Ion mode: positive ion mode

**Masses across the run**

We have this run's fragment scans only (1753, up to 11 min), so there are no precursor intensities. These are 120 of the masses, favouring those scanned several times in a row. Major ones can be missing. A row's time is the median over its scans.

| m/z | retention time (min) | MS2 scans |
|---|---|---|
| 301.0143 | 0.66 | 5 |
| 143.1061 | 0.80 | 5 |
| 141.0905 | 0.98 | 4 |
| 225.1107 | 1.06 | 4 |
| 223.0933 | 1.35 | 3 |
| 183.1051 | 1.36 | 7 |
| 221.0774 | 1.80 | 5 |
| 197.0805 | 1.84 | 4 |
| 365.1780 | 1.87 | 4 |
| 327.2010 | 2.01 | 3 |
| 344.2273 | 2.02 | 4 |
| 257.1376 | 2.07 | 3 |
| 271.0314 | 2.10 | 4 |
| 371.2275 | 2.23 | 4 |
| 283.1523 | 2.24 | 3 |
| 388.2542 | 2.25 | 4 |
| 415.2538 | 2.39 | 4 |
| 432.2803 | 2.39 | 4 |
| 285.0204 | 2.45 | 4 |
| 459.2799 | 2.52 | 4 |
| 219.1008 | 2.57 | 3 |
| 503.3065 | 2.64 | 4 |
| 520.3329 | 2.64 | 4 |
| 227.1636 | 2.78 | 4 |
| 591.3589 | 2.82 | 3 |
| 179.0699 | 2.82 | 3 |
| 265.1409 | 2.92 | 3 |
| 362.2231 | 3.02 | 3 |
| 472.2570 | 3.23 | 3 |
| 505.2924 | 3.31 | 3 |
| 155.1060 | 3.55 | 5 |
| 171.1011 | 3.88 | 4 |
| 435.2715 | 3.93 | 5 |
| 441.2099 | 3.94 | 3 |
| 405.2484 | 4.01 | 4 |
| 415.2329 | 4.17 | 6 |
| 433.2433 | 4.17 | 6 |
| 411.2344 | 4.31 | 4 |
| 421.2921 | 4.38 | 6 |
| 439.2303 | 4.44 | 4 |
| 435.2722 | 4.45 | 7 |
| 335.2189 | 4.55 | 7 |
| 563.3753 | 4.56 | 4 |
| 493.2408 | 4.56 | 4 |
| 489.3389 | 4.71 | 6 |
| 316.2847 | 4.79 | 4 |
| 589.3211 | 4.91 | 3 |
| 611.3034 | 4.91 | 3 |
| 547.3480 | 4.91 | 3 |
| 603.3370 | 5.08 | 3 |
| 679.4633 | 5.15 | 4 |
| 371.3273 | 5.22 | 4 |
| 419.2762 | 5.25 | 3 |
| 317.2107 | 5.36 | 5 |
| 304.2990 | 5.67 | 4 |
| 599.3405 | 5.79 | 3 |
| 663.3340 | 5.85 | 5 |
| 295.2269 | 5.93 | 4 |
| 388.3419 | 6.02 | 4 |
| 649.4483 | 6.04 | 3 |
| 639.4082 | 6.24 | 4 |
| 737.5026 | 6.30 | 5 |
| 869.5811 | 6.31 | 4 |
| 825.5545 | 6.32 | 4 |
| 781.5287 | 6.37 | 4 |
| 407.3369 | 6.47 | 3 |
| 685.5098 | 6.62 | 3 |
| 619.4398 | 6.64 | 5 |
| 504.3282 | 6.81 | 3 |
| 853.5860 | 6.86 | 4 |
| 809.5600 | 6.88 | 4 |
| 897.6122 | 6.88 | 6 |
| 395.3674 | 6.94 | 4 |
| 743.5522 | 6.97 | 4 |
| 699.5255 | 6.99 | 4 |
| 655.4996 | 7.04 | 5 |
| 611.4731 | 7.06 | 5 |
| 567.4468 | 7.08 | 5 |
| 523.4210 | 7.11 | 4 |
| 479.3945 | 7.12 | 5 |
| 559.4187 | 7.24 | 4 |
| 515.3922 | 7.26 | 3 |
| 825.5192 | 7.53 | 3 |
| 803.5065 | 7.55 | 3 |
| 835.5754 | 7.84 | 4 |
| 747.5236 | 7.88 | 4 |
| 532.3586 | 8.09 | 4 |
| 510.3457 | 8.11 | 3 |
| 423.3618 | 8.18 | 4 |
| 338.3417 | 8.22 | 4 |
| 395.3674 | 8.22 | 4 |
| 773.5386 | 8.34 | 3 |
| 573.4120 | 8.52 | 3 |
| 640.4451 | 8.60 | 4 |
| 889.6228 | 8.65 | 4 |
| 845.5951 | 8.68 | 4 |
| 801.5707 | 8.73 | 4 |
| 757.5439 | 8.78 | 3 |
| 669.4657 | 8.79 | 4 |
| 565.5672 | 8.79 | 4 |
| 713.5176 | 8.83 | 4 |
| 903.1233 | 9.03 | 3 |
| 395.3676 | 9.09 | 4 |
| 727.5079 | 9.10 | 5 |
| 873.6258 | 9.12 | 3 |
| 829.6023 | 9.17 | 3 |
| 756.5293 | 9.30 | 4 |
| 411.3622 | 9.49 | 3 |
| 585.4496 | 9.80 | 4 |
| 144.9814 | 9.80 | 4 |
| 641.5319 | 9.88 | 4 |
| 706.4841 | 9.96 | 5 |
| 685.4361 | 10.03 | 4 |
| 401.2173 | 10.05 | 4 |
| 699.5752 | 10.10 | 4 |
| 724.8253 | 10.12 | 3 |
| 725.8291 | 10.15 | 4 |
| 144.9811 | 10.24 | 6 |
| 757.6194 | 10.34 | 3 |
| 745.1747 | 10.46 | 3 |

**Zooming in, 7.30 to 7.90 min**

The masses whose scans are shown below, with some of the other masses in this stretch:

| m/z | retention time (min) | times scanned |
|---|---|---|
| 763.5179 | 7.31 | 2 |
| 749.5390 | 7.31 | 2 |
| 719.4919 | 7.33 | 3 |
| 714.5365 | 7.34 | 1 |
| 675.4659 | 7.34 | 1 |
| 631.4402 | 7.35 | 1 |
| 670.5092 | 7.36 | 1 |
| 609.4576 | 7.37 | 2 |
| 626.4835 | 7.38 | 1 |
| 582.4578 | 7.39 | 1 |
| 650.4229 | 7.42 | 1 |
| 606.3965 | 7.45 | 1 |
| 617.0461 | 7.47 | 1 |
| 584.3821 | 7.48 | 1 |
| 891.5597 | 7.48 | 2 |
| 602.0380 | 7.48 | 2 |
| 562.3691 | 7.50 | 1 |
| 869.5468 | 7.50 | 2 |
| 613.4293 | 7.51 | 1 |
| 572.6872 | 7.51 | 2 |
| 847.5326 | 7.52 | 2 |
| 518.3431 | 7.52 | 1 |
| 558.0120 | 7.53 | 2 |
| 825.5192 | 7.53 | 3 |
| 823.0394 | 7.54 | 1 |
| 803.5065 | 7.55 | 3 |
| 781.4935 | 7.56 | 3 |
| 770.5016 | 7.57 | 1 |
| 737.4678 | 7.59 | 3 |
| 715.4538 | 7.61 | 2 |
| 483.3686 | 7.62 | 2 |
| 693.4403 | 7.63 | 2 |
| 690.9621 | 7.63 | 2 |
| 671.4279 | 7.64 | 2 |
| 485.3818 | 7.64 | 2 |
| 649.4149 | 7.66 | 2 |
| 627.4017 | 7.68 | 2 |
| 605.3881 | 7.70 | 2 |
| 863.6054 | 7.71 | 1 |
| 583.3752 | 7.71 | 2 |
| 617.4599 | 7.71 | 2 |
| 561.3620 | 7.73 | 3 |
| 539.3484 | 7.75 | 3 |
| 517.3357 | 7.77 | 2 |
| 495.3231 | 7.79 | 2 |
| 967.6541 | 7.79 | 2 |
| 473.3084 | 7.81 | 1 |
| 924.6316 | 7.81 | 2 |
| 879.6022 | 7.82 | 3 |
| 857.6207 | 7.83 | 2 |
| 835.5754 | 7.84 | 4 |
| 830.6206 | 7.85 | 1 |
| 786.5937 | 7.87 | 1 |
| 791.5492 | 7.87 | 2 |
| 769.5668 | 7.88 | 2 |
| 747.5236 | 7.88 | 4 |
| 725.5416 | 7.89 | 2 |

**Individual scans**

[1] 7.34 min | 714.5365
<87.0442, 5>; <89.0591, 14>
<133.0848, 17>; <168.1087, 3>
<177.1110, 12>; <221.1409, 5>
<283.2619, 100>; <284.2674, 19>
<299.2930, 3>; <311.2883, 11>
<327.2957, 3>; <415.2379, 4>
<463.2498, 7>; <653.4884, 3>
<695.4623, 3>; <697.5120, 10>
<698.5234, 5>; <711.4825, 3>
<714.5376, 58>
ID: Best ion formula, uncertain: C36H76NO12+. Another ion of the same compound would help confirm this. Confidence 0.80.
Fragment ions:
- m/z 87.0442 C4H7O2+
- m/z 89.0591 C4H9O2+
- m/z 133.0848 C6H13O3+
- m/z 177.1110 C8H17O4+
- m/z 283.2619 C18H35O2+
- m/z 714.5376 C36H76NO12+ precursor

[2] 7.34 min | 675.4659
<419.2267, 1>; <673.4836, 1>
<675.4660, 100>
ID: Best ion formula, uncertain: C34H68NaO11+. A better scan would help confirm this.

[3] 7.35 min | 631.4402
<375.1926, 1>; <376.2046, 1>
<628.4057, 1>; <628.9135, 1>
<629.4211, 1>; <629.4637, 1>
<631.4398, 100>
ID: Best ion formula, uncertain: C32H64NaO10+. A better scan would help confirm this.

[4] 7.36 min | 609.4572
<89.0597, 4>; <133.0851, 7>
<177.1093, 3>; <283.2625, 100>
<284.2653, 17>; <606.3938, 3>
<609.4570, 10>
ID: [M+H]+ of C32H64O10; probably CCCCCCCCCCCCCCCC(=O)OCCOCCOCCOCCOCCOCCOCCOCCO or a near isomer. Confidence 0.73.
Fragment ions:
- m/z 133.0851 C6H13O3+
- m/z 283.2625 C18H35O2+
- m/z 609.4570 C32H65O10+ precursor

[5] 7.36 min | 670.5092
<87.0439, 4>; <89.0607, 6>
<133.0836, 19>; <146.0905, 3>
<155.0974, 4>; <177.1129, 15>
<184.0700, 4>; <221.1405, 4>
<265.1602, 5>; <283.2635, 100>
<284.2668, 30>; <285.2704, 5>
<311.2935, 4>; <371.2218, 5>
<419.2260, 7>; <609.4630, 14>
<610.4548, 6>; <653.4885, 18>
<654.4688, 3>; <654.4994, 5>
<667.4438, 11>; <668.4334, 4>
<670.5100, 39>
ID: Best ion formula, uncertain: C34H72NO11+. Another ion of the same compound would help confirm this.

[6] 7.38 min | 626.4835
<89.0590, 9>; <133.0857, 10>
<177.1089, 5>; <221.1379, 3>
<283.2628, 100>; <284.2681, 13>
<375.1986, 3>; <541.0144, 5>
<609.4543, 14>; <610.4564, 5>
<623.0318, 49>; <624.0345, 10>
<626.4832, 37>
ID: Comes out with scan 4, and the two masses fit one molecule, C32H64O10, as [M+H]+ there and [M+NH4]+ here. [M+NH4]+ of C32H64O10; a weak lead is CCCCCCCCCCCCCCCC(=O)OCCOCCOCCOCCOCCOCCOCCOCCO or something close to it. Confidence 0.69. Likely class: Fatty Acyls.
Fragment ions:
- m/z 89.0590 C4H9O2+
- m/z 133.0857 C6H13O3+
- m/z 283.2628 C18H35O2+
- m/z 609.4543 C32H65O10+ (NH3 lost)
- m/z 626.4832 C32H68NO10+ precursor

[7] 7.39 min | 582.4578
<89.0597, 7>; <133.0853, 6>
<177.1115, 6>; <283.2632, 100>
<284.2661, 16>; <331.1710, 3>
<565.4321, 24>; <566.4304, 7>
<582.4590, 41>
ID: [M+NH4]+ of C30H60O9; probably CCCCCCCCCCCCCCCC(=O)OCCOCCOCCOCCOCCOCCOCCO or a near isomer. Confidence 0.73. Likely class: Fatty Acyls.
Fragment ions:
- m/z 89.0597 C4H9O2+
- m/z 133.0853 C6H13O3+
- m/z 177.1115 C8H17O4+
- m/z 283.2632 C18H35O2+
- m/z 582.4590 C30H64NO9+ precursor

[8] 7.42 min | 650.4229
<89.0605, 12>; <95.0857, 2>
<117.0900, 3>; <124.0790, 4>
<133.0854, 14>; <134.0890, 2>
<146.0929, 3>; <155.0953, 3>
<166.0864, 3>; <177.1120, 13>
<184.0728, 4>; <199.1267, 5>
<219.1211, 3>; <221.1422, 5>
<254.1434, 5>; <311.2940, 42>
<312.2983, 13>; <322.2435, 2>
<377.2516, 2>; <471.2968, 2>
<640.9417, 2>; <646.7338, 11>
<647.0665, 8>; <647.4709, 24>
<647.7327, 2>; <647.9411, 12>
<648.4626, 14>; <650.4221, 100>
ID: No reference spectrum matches. No formula scored well. Low-mass fragments fit 166.0864 C9H12NO2+, 133.0854 C6H13O3+, 95.0857 C7H11+. Often a marker: 133.0854 (polyethylene glycol unit); isomers are possible.

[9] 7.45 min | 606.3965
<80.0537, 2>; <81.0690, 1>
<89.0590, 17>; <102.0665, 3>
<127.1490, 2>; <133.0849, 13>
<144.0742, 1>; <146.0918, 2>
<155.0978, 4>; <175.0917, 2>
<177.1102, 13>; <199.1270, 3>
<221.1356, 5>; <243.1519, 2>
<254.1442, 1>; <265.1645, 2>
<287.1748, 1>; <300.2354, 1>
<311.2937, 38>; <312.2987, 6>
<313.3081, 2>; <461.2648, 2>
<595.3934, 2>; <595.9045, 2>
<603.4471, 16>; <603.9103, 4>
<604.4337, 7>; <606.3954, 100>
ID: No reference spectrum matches. No formula scored well. Low-mass fragments fit 146.0918 C5H12N3O2+, 89.0590 C4H9O2+. Often a marker: 89.0590 (polyethylene glycol unit); isomers are possible.

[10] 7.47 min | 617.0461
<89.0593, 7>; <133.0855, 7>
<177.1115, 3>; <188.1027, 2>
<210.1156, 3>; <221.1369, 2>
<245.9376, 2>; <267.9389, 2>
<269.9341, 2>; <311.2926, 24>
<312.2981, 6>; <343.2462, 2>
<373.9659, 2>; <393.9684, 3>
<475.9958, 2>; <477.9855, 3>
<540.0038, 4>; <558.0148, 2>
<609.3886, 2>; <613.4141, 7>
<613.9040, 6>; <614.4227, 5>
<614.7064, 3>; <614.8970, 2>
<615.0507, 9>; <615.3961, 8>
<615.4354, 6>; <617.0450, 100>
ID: Likely inorganic or metal-containing ion. A better scan would help confirm this. Confidence 0.78.

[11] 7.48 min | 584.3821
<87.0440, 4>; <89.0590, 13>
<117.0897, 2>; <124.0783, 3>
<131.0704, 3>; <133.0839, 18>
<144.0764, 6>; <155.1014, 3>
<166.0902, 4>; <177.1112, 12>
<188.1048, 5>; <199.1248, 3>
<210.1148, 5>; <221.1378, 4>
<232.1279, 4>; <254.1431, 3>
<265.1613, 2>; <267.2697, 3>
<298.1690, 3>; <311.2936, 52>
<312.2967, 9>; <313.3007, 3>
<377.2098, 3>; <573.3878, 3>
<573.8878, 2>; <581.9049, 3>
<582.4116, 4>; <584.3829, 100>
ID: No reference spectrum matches. No formula scored well. Low-mass fragments fit 144.0764 C5H10N3O2+, 131.0704 C6H11O3+, 89.0590 C4H9O2+, 87.0440 C4H7O2+. Often a marker: 89.0590 (polyethylene glycol unit); isomers are possible.

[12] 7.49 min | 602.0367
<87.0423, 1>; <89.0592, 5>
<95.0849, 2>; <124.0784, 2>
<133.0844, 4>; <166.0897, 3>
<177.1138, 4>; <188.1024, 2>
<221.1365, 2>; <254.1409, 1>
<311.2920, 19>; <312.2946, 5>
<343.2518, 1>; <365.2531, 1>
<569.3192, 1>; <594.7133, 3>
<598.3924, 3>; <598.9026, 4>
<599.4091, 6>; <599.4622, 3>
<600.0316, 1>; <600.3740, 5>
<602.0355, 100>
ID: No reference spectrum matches. No formula scored well. Low-mass fragments fit 95.0849 C7H11+, 89.0592 C4H9O2+. Often a marker: 89.0592 (polyethylene glycol unit); isomers are possible.

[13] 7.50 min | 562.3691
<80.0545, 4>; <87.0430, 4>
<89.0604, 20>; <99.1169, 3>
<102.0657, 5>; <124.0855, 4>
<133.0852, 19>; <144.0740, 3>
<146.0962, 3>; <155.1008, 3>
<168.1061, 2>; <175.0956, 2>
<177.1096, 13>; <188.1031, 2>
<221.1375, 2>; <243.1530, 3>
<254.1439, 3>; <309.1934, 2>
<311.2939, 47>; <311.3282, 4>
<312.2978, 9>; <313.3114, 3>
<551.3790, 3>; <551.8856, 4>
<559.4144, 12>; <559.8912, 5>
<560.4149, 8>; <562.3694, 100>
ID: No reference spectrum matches. No formula scored well. Low-mass fragments fit 146.0962 C10H12N+, 102.0657 C3H8N3O+, 99.1169 C7H15+.

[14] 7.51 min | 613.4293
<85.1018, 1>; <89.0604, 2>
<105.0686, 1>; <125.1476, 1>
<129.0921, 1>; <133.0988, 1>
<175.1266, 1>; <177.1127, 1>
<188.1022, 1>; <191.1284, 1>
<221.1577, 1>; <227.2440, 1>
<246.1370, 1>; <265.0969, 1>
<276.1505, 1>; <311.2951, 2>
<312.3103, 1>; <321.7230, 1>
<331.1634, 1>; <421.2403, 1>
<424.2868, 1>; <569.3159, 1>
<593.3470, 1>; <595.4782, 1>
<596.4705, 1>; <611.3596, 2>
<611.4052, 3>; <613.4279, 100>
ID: Composition C32H62NaO9+; not identified further. A better scan would help confirm this.

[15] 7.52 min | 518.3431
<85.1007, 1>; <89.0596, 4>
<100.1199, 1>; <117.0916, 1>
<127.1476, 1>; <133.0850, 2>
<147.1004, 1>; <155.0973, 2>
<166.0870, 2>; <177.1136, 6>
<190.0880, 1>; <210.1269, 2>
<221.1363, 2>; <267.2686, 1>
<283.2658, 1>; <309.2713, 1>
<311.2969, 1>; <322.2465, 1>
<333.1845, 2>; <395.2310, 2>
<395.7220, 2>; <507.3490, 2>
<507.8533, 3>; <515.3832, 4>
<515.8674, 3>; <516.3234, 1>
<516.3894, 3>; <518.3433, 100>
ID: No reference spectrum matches. No formula scored well. Low-mass fragments fit 127.1476 C9H19+, 89.0596 C4H9O2+, 85.1007 C6H13+. Often a marker: 89.0596 (polyethylene glycol unit); isomers are possible.

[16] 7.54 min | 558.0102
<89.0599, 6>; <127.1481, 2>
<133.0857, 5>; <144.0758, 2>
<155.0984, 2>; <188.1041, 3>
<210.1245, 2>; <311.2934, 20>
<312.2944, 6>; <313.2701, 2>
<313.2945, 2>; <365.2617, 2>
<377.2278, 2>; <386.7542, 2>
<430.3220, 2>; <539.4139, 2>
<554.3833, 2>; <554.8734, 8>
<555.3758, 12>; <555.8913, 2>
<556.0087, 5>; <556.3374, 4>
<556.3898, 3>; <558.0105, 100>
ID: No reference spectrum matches. No formula scored well. Low-mass fragments fit 144.0758 C5H10N3O2+, 133.0857 C6H13O3+, 127.1481 C9H19+, 89.0599 C4H9O2+. Often a marker: 133.0857 (polyethylene glycol unit), 89.0599 (polyethylene glycol unit); isomers are possible.

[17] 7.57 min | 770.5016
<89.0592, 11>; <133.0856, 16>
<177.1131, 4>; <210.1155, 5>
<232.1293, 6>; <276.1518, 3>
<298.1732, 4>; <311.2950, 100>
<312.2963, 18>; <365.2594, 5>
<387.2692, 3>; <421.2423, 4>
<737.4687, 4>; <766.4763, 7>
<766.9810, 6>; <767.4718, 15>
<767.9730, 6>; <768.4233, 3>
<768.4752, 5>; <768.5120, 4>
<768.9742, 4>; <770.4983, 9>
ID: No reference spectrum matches. No formula scored well. Low-mass fragments fit 133.0856 C6H13O3+, 89.0592 C4H9O2+. Often a marker: 133.0856 (polyethylene glycol unit); isomers are possible.

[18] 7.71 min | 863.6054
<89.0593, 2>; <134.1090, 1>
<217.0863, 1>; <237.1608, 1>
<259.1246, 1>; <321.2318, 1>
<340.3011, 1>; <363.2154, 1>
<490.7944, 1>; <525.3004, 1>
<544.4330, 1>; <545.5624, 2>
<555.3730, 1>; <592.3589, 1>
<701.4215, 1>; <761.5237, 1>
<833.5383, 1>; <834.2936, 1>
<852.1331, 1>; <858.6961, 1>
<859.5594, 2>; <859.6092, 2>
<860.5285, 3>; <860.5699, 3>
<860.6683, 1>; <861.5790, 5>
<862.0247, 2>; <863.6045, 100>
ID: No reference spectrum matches. No formula scored well. Low-mass fragments fit 89.0593 C4H9O2+. Often a marker: 89.0593 (polyethylene glycol unit); isomers are possible.

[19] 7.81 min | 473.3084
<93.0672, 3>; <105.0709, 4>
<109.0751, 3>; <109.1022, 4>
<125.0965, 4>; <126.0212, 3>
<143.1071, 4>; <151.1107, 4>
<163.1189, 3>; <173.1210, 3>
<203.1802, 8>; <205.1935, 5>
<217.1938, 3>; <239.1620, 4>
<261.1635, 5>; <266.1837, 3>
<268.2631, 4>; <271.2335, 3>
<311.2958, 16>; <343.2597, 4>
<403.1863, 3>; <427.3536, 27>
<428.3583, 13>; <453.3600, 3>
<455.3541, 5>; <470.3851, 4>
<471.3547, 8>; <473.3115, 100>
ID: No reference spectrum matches. No formula scored well. Low-mass fragments fit 125.0965 C8H13O+, 109.0751 C6H9N2+.

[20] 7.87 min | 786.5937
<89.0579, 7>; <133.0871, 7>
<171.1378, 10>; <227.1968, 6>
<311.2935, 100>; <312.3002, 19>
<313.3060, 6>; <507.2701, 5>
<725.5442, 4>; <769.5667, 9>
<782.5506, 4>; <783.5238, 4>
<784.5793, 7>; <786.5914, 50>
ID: Likely formula C40H80O13 ([M+NH4]+, ion C40H84NO13+). Confidence 0.92.
Ranked candidates for C40H80O13 [M+NH4]+:
- CCCCCCCCCCCCCCCCCC(=O)OCCOCCOCCOCCOCCOCCOCCOCCOCCOCCOCCO (50%)
- CC(C)CCCCCCCCCCCCCCC(=O)OCCOCCOCCOCCOCCOCCOCCOCCOCCOCCOCCO (in silico) (3%)
- something else (47%)
Fragment ions:
- m/z 171.1378 C10H19O2+
- m/z 311.2935 C20H39O2+
- m/z 769.5667 C40H81O13+ (NH3 lost)
- m/z 786.5914 C40H84NO13+ precursor

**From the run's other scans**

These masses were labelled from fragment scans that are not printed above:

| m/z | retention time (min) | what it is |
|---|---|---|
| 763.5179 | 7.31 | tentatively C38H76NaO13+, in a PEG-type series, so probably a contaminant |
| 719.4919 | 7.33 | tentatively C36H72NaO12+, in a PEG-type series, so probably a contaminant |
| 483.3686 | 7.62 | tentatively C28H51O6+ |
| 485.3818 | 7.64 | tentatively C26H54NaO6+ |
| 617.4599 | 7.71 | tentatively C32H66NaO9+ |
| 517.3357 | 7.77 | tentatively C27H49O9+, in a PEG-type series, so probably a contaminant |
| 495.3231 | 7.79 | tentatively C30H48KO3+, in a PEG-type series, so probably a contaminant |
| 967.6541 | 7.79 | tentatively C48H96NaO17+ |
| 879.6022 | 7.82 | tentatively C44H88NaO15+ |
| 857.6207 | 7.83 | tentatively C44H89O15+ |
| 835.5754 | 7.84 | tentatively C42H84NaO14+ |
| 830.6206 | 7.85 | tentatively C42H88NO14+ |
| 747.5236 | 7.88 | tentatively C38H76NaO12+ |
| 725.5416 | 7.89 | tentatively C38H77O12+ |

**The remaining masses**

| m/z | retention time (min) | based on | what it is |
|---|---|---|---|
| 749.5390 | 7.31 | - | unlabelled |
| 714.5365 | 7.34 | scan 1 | tentatively C36H76NO12+ |
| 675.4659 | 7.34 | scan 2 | tentatively C34H68NaO11+, in a PEG-type series, so probably a contaminant |
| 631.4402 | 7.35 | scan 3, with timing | probably [M+Na]+ of the molecule that gives 609.4576 (C32H64O10), usually a lab contaminant |
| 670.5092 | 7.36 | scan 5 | tentatively C34H72NO11+ |
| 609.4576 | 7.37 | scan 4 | likely CCCCCCCCCCCCCCCC(=O)OCCOCCOCCOCCOCCOCCOCCOCCO or an isomer, C32H64O10 [M+H]+, usually a lab contaminant |
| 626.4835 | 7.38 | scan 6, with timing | probably [M+NH4]+ of the molecule that gives 609.4576 (C32H64O10), usually a lab contaminant |
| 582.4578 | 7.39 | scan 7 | likely CCCCCCCCCCCCCCCC(=O)OCCOCCOCCOCCOCCOCCOCCO or an isomer, C30H60O9 [M+NH4]+, usually a lab contaminant |
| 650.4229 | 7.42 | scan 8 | unlabelled |
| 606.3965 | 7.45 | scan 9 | unlabelled |
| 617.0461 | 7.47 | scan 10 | probably an inorganic or metal-containing ion |
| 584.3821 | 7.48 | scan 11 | unlabelled |
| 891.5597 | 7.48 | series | likely an ethoxylated polymer, in a series with steps of C2H4O |
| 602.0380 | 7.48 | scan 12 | unlabelled |
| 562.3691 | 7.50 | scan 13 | unlabelled |
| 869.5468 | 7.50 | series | likely an ethoxylated polymer, in a series with steps of C2H4O |
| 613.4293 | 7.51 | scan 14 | probably C32H62NaO9+ |
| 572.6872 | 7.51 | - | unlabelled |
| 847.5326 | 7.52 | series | likely an ethoxylated polymer, in a series with steps of C2H4O |
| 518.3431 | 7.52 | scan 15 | unlabelled |
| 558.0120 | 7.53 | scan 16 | unlabelled |
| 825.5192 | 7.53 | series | likely an ethoxylated polymer, in a series with steps of C2H4O |
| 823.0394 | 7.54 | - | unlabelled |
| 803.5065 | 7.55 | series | likely an ethoxylated polymer, in a series with steps of C2H4O |
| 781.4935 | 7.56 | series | likely an ethoxylated polymer, in a series with steps of C2H4O |
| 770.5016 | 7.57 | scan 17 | unlabelled |
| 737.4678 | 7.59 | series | likely an ethoxylated polymer, in a series with steps of C2H4O |
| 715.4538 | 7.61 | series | likely an ethoxylated polymer, in a series with steps of C2H4O |
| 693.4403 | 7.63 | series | likely an ethoxylated polymer, in a series with steps of C2H4O |
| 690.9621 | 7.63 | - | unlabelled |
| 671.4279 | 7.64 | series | likely an ethoxylated polymer, in a series with steps of C2H4O |
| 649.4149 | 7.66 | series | likely an ethoxylated polymer, in a series with steps of C2H4O |
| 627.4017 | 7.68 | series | likely an ethoxylated polymer, in a series with steps of C2H4O |
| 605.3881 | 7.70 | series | likely an ethoxylated polymer, in a series with steps of C2H4O |
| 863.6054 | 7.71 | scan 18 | unlabelled |
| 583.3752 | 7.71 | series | likely an ethoxylated polymer, in a series with steps of C2H4O |
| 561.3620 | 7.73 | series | likely an ethoxylated polymer, in a series with steps of C2H4O |
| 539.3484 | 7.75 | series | likely an ethoxylated polymer, in a series with steps of C2H4O |
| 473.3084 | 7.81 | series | likely an ethoxylated polymer, in a series with steps of C2H4O |
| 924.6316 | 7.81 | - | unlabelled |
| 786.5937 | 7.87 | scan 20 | probably C40H80O13 [M+NH4]+ |
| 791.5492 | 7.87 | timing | probably [M+Na]+ of the molecule that gives 786.5937 (C40H80O13) |
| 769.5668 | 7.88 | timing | probably [M+H]+ of the molecule that gives 786.5937 (C40H80O13) |

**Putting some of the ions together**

- At 7.37 min, 3 masses probably come from one molecule, likely CCCCCCCCCCCCCCCC(=O)OCCOCCOCCOCCOCCOCCOCCOCCO or an isomer (C32H64O10), usually a lab contaminant: 609.4576 [M+H]+, 631.4402 [M+Na]+ and 626.4835 [M+NH4]+.
- At 7.87 min, 3 masses probably come from one molecule, C40H80O13: 786.5937 [M+NH4]+, 769.5668 [M+H]+ and 791.5492 [M+Na]+.